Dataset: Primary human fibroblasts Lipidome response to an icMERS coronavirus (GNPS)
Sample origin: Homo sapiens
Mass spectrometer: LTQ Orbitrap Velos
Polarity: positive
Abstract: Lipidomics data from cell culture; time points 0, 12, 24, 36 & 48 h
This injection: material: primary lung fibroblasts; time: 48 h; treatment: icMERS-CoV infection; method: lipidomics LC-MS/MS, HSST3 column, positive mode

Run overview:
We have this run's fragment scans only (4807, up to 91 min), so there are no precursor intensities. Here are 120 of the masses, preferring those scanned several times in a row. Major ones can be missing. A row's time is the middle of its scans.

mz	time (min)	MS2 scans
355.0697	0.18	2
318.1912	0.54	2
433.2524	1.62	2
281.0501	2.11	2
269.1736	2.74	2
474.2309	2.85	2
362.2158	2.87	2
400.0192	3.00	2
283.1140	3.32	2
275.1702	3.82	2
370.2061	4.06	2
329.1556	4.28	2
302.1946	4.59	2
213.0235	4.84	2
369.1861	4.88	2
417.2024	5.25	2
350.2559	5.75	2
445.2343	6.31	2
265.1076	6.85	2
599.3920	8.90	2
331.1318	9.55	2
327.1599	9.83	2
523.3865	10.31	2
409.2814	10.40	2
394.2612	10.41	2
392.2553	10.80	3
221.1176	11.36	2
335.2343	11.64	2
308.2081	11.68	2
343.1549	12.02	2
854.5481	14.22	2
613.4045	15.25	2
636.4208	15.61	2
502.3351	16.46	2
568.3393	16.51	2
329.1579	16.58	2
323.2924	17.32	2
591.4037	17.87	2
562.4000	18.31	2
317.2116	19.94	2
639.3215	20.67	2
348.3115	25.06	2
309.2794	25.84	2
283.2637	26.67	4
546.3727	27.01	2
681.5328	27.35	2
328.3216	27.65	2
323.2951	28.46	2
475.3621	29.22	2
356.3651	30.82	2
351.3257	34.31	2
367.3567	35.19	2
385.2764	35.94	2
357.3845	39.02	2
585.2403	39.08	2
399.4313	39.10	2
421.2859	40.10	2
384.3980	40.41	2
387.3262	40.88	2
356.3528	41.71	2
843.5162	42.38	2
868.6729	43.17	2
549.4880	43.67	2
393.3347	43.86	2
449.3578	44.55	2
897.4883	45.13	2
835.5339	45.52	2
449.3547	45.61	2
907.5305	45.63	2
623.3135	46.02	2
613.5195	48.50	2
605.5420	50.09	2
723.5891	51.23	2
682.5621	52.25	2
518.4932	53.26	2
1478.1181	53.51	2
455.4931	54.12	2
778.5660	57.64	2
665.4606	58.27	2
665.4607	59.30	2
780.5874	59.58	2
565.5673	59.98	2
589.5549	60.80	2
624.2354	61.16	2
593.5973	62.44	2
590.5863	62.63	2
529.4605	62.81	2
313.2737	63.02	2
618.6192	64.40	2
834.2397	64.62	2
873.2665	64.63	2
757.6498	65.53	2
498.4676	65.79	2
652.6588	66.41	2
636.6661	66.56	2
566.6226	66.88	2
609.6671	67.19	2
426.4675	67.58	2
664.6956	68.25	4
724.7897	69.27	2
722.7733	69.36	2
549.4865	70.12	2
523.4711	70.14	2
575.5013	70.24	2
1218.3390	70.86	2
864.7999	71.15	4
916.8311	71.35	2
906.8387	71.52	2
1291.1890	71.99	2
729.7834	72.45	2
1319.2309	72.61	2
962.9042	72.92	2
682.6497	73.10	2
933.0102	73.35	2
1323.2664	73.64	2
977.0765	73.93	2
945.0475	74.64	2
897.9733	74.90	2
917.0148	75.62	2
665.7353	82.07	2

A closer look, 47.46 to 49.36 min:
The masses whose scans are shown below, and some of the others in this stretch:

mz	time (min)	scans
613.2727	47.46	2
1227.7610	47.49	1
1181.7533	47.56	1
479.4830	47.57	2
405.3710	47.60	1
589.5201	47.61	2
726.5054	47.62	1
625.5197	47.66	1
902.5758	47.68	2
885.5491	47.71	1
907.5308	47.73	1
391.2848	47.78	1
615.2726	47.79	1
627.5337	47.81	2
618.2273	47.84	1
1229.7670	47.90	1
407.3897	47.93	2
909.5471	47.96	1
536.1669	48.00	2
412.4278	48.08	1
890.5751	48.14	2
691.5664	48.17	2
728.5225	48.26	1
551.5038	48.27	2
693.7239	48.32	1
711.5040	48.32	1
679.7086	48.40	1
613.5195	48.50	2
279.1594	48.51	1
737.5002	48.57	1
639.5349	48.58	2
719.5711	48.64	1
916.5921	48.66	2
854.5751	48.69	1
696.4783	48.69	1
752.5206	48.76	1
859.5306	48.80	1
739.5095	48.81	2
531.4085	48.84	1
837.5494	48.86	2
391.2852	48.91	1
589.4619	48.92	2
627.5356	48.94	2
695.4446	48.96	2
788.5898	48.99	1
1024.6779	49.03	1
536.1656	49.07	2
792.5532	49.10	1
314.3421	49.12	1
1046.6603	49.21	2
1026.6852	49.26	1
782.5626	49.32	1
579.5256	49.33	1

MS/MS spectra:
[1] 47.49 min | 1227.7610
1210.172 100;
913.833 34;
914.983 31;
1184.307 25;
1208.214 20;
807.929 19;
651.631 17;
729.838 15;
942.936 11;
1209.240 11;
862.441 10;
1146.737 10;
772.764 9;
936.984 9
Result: Ion formula probably C60H111N2O23+. This ion alone may not settle the call. Much of the strong signal is not assigned to this ion.

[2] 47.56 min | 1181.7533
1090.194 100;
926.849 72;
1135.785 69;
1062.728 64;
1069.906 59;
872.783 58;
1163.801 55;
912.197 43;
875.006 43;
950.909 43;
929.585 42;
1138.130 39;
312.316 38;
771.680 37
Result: Ion formula probably C59H109N2O21+. This scan alone may not settle the call. Much of the strong signal is not assigned to this ion.

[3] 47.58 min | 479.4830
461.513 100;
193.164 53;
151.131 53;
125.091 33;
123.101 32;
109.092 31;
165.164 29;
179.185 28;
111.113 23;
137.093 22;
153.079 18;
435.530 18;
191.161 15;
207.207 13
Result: Ion formula probably C32H63O2+. This scan alone may not settle the call. Much of the strong signal is not assigned to this ion.

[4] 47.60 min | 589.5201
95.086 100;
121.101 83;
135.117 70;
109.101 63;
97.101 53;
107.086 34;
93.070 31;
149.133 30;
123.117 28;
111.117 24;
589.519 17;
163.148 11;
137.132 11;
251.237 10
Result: Ion C38H69O4+, likely [M+H-H2O]+ of C38H70O5; structure open. Confidence 0.94. Class: Glycerolipids.
Annotated peaks:
m/z 93.070 C7H9+
m/z 95.086 C7H11+
m/z 97.101 C7H13+
m/z 107.086 C8H11+
m/z 109.101 C8H13+
m/z 111.117 C8H15+
m/z 121.101 C9H13+
m/z 123.117 C9H15+
m/z 135.117 C10H15+
m/z 137.132 C10H17+
m/z 149.133 C11H17+
m/z 163.148 C12H19+
m/z 251.237 C17H31O+
m/z 589.519 C38H69O4+ precursor

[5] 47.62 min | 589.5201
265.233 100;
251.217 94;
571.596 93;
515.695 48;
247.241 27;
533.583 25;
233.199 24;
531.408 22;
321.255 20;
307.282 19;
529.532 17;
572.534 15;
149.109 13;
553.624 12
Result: Composition C38H69O4+; not identified further. This scan alone may not settle the call.

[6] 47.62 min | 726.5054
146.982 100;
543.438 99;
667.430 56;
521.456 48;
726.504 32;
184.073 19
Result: Ion C38H74NNaO8P+, likely [M+Na]+ of C38H74NO8P; structure open. Confidence 0.87. Class: Glycerophospholipids.
Annotated peaks:
m/z 146.982 C2H5NaO4P+
m/z 667.430 C35H65NaO8P+
m/z 726.504 C38H74NNaO8P+ precursor

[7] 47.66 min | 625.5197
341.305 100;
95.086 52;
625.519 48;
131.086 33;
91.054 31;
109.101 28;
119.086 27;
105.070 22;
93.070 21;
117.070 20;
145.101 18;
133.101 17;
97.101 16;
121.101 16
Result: Ion C41H69O4+, likely [M+H-H2O]+ of C41H70O5; structure open. Confidence 0.95. Class: Glycerolipids.
Annotated peaks:
m/z 91.054 C7H7+
m/z 93.070 C7H9+
m/z 95.086 C7H11+
m/z 97.101 C7H13+
m/z 105.070 C8H9+
m/z 109.101 C8H13+
m/z 117.070 C9H9+
m/z 119.086 C9H11+
m/z 121.101 C9H13+
m/z 131.086 C10H11+
m/z 133.101 C10H13+
m/z 145.101 C11H13+
m/z 341.305 C21H41O3+
m/z 625.519 C41H69O4+ precursor

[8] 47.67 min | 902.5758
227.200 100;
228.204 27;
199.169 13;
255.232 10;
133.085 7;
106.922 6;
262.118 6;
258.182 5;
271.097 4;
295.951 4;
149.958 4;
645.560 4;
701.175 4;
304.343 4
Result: Lipid PI 38:5 (C47H81O13P, [M+NH4]+); chains and positions are not fixed. This ion alone may not settle the call. Confidence 0.90.
Annotated peaks:
m/z 199.169 C12H23O2+
m/z 227.200 C14H27O2+
m/z 255.232 C16H31O2+
m/z 271.097 C16H15O4+

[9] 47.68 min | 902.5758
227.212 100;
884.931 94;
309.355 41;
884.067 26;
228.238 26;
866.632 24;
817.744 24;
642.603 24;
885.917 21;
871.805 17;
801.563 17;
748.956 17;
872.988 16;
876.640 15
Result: Ion formula probably C47H85NO13P+. This ion alone may not settle the call. Much of the strong signal is not assigned to this ion.

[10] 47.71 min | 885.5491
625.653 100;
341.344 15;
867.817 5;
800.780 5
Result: Composition C47H82O13P+; not identified further. This scan alone may not settle the call.

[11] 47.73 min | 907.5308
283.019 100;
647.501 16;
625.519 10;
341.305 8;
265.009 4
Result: Comes out with scan 8, and together they fit one molecule, C47H81O13P, as [M+NH4]+ there and [M+Na]+ here. That would make the ion C47H81NaO13P+.
Annotated peaks:
m/z 341.305 C21H41O3+

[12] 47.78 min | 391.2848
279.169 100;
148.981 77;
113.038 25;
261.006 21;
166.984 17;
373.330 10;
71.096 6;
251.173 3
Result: Ion formula probably C24H39O4+. This scan alone may not settle the call. Much of the strong signal is not assigned to this ion.

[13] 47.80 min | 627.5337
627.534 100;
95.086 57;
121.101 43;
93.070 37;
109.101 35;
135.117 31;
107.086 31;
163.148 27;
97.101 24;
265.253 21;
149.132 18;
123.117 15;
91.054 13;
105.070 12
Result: Ion C41H71O4+, likely [M+H-H2O]+ of C41H72O5; structure open. Confidence 0.99. Class: Glycerolipids.
Annotated peaks:
m/z 91.054 C7H7+
m/z 93.070 C7H9+
m/z 95.086 C7H11+
m/z 97.101 C7H13+
m/z 105.070 C8H9+
m/z 107.086 C8H11+
m/z 109.101 C8H13+
m/z 121.101 C9H13+
m/z 123.117 C9H15+
m/z 135.117 C10H15+
m/z 149.132 C11H17+
m/z 163.148 C12H19+
m/z 265.253 C18H33O+
m/z 627.534 C41H71O4+ precursor

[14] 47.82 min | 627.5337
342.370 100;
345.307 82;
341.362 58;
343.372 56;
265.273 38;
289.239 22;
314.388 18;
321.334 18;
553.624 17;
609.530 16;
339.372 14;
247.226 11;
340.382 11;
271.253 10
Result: Composition C41H71O4+; not identified further. This scan alone may not settle the call. Much of the strong signal is not assigned to this ion.

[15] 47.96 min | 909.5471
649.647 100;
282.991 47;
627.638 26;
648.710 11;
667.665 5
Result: Ion formula probably C47H83NaO13P+. This ion alone may not settle the call. Much of the strong signal is not assigned to this ion.

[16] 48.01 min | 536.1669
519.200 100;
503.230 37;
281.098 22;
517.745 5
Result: Likely siloxane background ion. This scan alone may not settle the call. Confidence 0.93.

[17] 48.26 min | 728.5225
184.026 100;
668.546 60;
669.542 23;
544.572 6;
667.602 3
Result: A weak lead: PC 32:3, C40H74NO8P, [M+H]+. This scan alone may not settle the call. Confidence 0.62.
Annotated peaks:
m/z 184.026 C7H6NO5+

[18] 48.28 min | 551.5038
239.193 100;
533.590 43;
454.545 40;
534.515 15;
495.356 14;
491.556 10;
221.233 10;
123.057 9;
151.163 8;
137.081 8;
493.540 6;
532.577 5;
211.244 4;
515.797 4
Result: Composition C35H67O4+; not identified further. This scan alone may not settle the call.

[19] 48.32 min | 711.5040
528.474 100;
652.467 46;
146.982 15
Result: Ranked ion formulas (unconfirmed): C37H73N2NaO7P+, score 0.22.

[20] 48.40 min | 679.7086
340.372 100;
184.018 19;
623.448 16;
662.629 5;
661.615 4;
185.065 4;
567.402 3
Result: Ranked ion formulas (unconfirmed): C44H91N2O2+, score 0.20.

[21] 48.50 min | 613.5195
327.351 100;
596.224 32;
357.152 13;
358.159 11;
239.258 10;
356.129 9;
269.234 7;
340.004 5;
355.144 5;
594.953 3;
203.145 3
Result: Ion formula probably C40H69O4+. This scan alone may not settle the call. Much of the strong signal is not assigned to this ion.

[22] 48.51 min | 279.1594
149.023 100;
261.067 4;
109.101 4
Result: C16H22O4, [M+H]+: Dibutyl phthalate or an isomer (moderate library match). CCCCOC(=O)c1ccccc1C(=O)OCCCC. (Benzene and substituted derivatives).
Annotated peaks:
m/z 109.101 C8H13+
m/z 149.023 C8H5O3+

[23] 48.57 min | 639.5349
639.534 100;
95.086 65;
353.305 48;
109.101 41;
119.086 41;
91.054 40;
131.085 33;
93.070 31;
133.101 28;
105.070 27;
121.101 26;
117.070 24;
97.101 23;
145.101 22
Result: Ion formula probably C42H71O4+.
Annotated peaks:
m/z 91.054 C7H7+
m/z 93.070 C7H9+
m/z 95.086 C7H11+
m/z 97.101 C7H13+
m/z 105.070 C8H9+
m/z 109.101 C8H13+
m/z 117.070 C9H9+
m/z 119.086 C9H11+
m/z 121.101 C9H13+
m/z 131.085 C10H11+
m/z 133.101 C10H13+
m/z 145.101 C11H13+
m/z 353.305 C22H41O3+
m/z 639.534 C42H71O4+ precursor

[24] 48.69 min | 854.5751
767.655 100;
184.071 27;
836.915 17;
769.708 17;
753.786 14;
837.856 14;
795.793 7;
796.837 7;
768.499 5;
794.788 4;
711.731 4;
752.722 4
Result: Ion formula probably C50H81NO8P+. This scan alone may not settle the call. Much of the strong signal is not assigned to this ion.

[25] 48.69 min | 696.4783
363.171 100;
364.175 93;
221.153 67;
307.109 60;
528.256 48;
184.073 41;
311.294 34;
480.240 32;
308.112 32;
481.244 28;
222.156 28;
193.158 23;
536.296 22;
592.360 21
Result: Unknown.

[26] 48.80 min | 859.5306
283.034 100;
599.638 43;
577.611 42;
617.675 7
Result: Probably PI 34:1, C43H81O13P, as [M+Na]+. This scan alone may not settle the call. Confidence 0.71.
Annotated peaks:
m/z 283.034 C10H13NaO6P+

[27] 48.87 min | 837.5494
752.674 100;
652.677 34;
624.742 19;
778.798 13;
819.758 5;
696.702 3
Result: Elutes with scan 26, and together they fit one molecule, C43H81O13P, as [M+Na]+ there and [M+H]+ here. The ion is then C43H82O13P+.

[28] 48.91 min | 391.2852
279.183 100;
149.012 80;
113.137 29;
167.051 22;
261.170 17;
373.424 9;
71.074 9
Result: Composition C24H39O4+; not identified further. This scan alone may not settle the call. Much of the strong signal is not assigned to this ion.

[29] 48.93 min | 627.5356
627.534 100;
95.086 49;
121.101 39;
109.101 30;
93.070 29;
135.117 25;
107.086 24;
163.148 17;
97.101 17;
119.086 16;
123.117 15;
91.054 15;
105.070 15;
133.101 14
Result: Ion C41H71O4+, likely [M+H-H2O]+ of C41H72O5; structure open. Confidence 0.94. Class: Glycerolipids.
Annotated peaks:
m/z 91.054 C7H7+
m/z 93.070 C7H9+
m/z 95.086 C7H11+
m/z 97.101 C7H13+
m/z 105.070 C8H9+
m/z 107.086 C8H11+
m/z 109.101 C8H13+
m/z 119.086 C9H11+
m/z 121.101 C9H13+
m/z 123.117 C9H15+
m/z 133.101 C10H13+
m/z 135.117 C10H15+
m/z 163.148 C12H19+
m/z 627.534 C41H71O4+ precursor

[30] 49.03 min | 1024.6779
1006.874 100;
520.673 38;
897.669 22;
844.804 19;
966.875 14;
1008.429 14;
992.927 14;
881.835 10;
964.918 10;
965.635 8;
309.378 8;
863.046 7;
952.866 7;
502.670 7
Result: Ion formula probably C52H98NO18+. This ion alone may not settle the call. Much of the strong signal is not assigned to this ion.

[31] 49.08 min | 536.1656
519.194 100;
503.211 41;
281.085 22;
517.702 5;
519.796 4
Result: Likely siloxane background ion. This scan alone may not settle the call. Confidence 0.93.

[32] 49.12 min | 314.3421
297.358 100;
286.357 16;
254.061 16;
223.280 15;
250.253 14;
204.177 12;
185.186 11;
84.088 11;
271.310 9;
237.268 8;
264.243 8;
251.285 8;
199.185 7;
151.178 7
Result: Ion formula probably C20H44NO+. Much of the strong signal is not assigned to this ion.

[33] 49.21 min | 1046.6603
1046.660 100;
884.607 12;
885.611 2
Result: Ion C52H97NNaO18+, likely [M+Na]+ of C52H97NO18; structure open. Confidence 0.83.
Annotated peaks:
m/z 884.607 C46H87NNaO13+
m/z 1046.660 C52H97NNaO18+ precursor
Ranked candidates for C52H97NO18 [M+Na]+:
0.11 CCCCCCCCCCCCCC=CC(O)C(COC1OC(CO)C(OC2OC(CO)C(OC3OC(CO)C(O)C(O)C3O)C(O)C2O)C(O)C1O)NC(=O)CCCCCCCCCCCCCCC
0.07 iGb3Cer d18:1/16:0, CCCCCCCCCCCCCC=CC(O)C(COC1OC(CO)C(OC2OC(CO)C(O)C(OC3OC(CO)C(O)C(O)C3O)C2O)C(O)C1O)NC(=O)CCCCCCCCCCCCCCC
0.82 none of these

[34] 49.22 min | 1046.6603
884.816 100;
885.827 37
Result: Ion formula probably C52H97NNaO18+. This scan alone may not settle the call.

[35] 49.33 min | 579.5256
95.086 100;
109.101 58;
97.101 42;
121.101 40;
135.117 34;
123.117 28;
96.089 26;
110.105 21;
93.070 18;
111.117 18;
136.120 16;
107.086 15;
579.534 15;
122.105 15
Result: By mass alone: 135.117 C10H15+, 123.117 C9H15+, 121.101 C9H13+, 111.117 C8H15+, 109.101 C8H13+, 107.086 C8H11+, 97.101 C7H13+, 95.086 C7H11+, 93.070 C7H9+. Ranked ion formulas (unconfirmed): C37H72O2P+, score 0.50; C39H67N2O+, score 0.50.

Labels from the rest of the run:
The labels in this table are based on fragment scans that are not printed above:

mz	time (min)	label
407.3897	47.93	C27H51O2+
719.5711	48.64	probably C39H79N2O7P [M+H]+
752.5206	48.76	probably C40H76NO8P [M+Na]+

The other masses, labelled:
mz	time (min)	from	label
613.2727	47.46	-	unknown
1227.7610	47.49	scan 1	tentatively C60H111N2O23+ (the spectrum may be mixed)
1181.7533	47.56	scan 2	tentatively C59H109N2O21+ (the spectrum may be mixed)
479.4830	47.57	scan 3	tentatively C32H63O2+ (the spectrum may be mixed)
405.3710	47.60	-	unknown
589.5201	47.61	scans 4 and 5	probably C38H70O5 [M+H-H2O]+
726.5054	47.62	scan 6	probably C38H74NO8P [M+Na]+
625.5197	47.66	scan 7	probably C41H70O5 [M+H-H2O]+
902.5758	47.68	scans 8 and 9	likely PI 38:5, C47H81O13P [M+NH4]+
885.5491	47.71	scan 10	probably C47H82O13P+
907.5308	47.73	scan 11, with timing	probably [M+Na]+ of the molecule that gives 902.5758 (likely PI 38:5)
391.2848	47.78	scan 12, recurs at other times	tentatively C24H39O4+ (the spectrum may be mixed) (perhaps background, or a peak's tail)
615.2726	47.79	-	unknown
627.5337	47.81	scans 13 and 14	probably C41H72O5 [M+H-H2O]+
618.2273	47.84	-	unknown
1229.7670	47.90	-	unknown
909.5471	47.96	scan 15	tentatively C47H83NaO13P+ (the spectrum may be mixed)
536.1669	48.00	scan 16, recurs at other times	probably a siloxane background ion (perhaps background, or a peak's tail)
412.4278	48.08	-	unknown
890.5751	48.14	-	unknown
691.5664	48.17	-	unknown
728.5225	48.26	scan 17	tentatively PC 32:3, C40H74NO8P [M+H]+
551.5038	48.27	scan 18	probably C35H67O4+
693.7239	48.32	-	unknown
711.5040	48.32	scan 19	unknown
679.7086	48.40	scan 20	unknown
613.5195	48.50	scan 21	tentatively C40H69O4+ (the spectrum may be mixed)
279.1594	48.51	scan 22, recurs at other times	tentatively Dibutyl phthalate or an isomer, C16H22O4 [M+H]+, usually a lab contaminant (perhaps background, or a peak's tail)
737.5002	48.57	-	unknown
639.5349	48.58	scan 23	tentatively C42H71O4+
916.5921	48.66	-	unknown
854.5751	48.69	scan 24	tentatively C50H81NO8P+ (the spectrum may be mixed)
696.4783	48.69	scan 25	unknown
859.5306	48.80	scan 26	likely PI 34:1, C43H81O13P [M+Na]+
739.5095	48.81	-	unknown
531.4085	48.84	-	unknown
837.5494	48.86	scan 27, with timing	probably [M+H]+ of the molecule that gives 859.5306 (likely PI 34:1)
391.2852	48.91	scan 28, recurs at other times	probably C24H39O4+ (the spectrum may be mixed) (perhaps background, or a peak's tail)
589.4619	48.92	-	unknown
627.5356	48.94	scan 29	probably C41H72O5 [M+H-H2O]+
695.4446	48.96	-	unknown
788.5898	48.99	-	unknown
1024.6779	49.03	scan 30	tentatively C52H98NO18+ (the spectrum may be mixed)
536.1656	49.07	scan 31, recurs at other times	probably a siloxane background ion (perhaps background, or a peak's tail)
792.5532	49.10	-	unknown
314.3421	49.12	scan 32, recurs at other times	tentatively C20H44NO+ (the spectrum may be mixed) (perhaps background, or a peak's tail)
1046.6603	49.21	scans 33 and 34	probably C52H97NO18 [M+Na]+
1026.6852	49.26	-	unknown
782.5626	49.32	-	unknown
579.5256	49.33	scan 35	unknown

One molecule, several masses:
- At 47.68 min, 2 masses probably come from one molecule, likely PI 38:5 (C47H81O13P): 902.5758 [M+NH4]+ and 907.5308 [M+Na]+.
- At 48.80 min, 2 masses probably come from one molecule, likely PI 34:1 (C43H81O13P): 859.5306 [M+Na]+ and 837.5494 [M+H]+.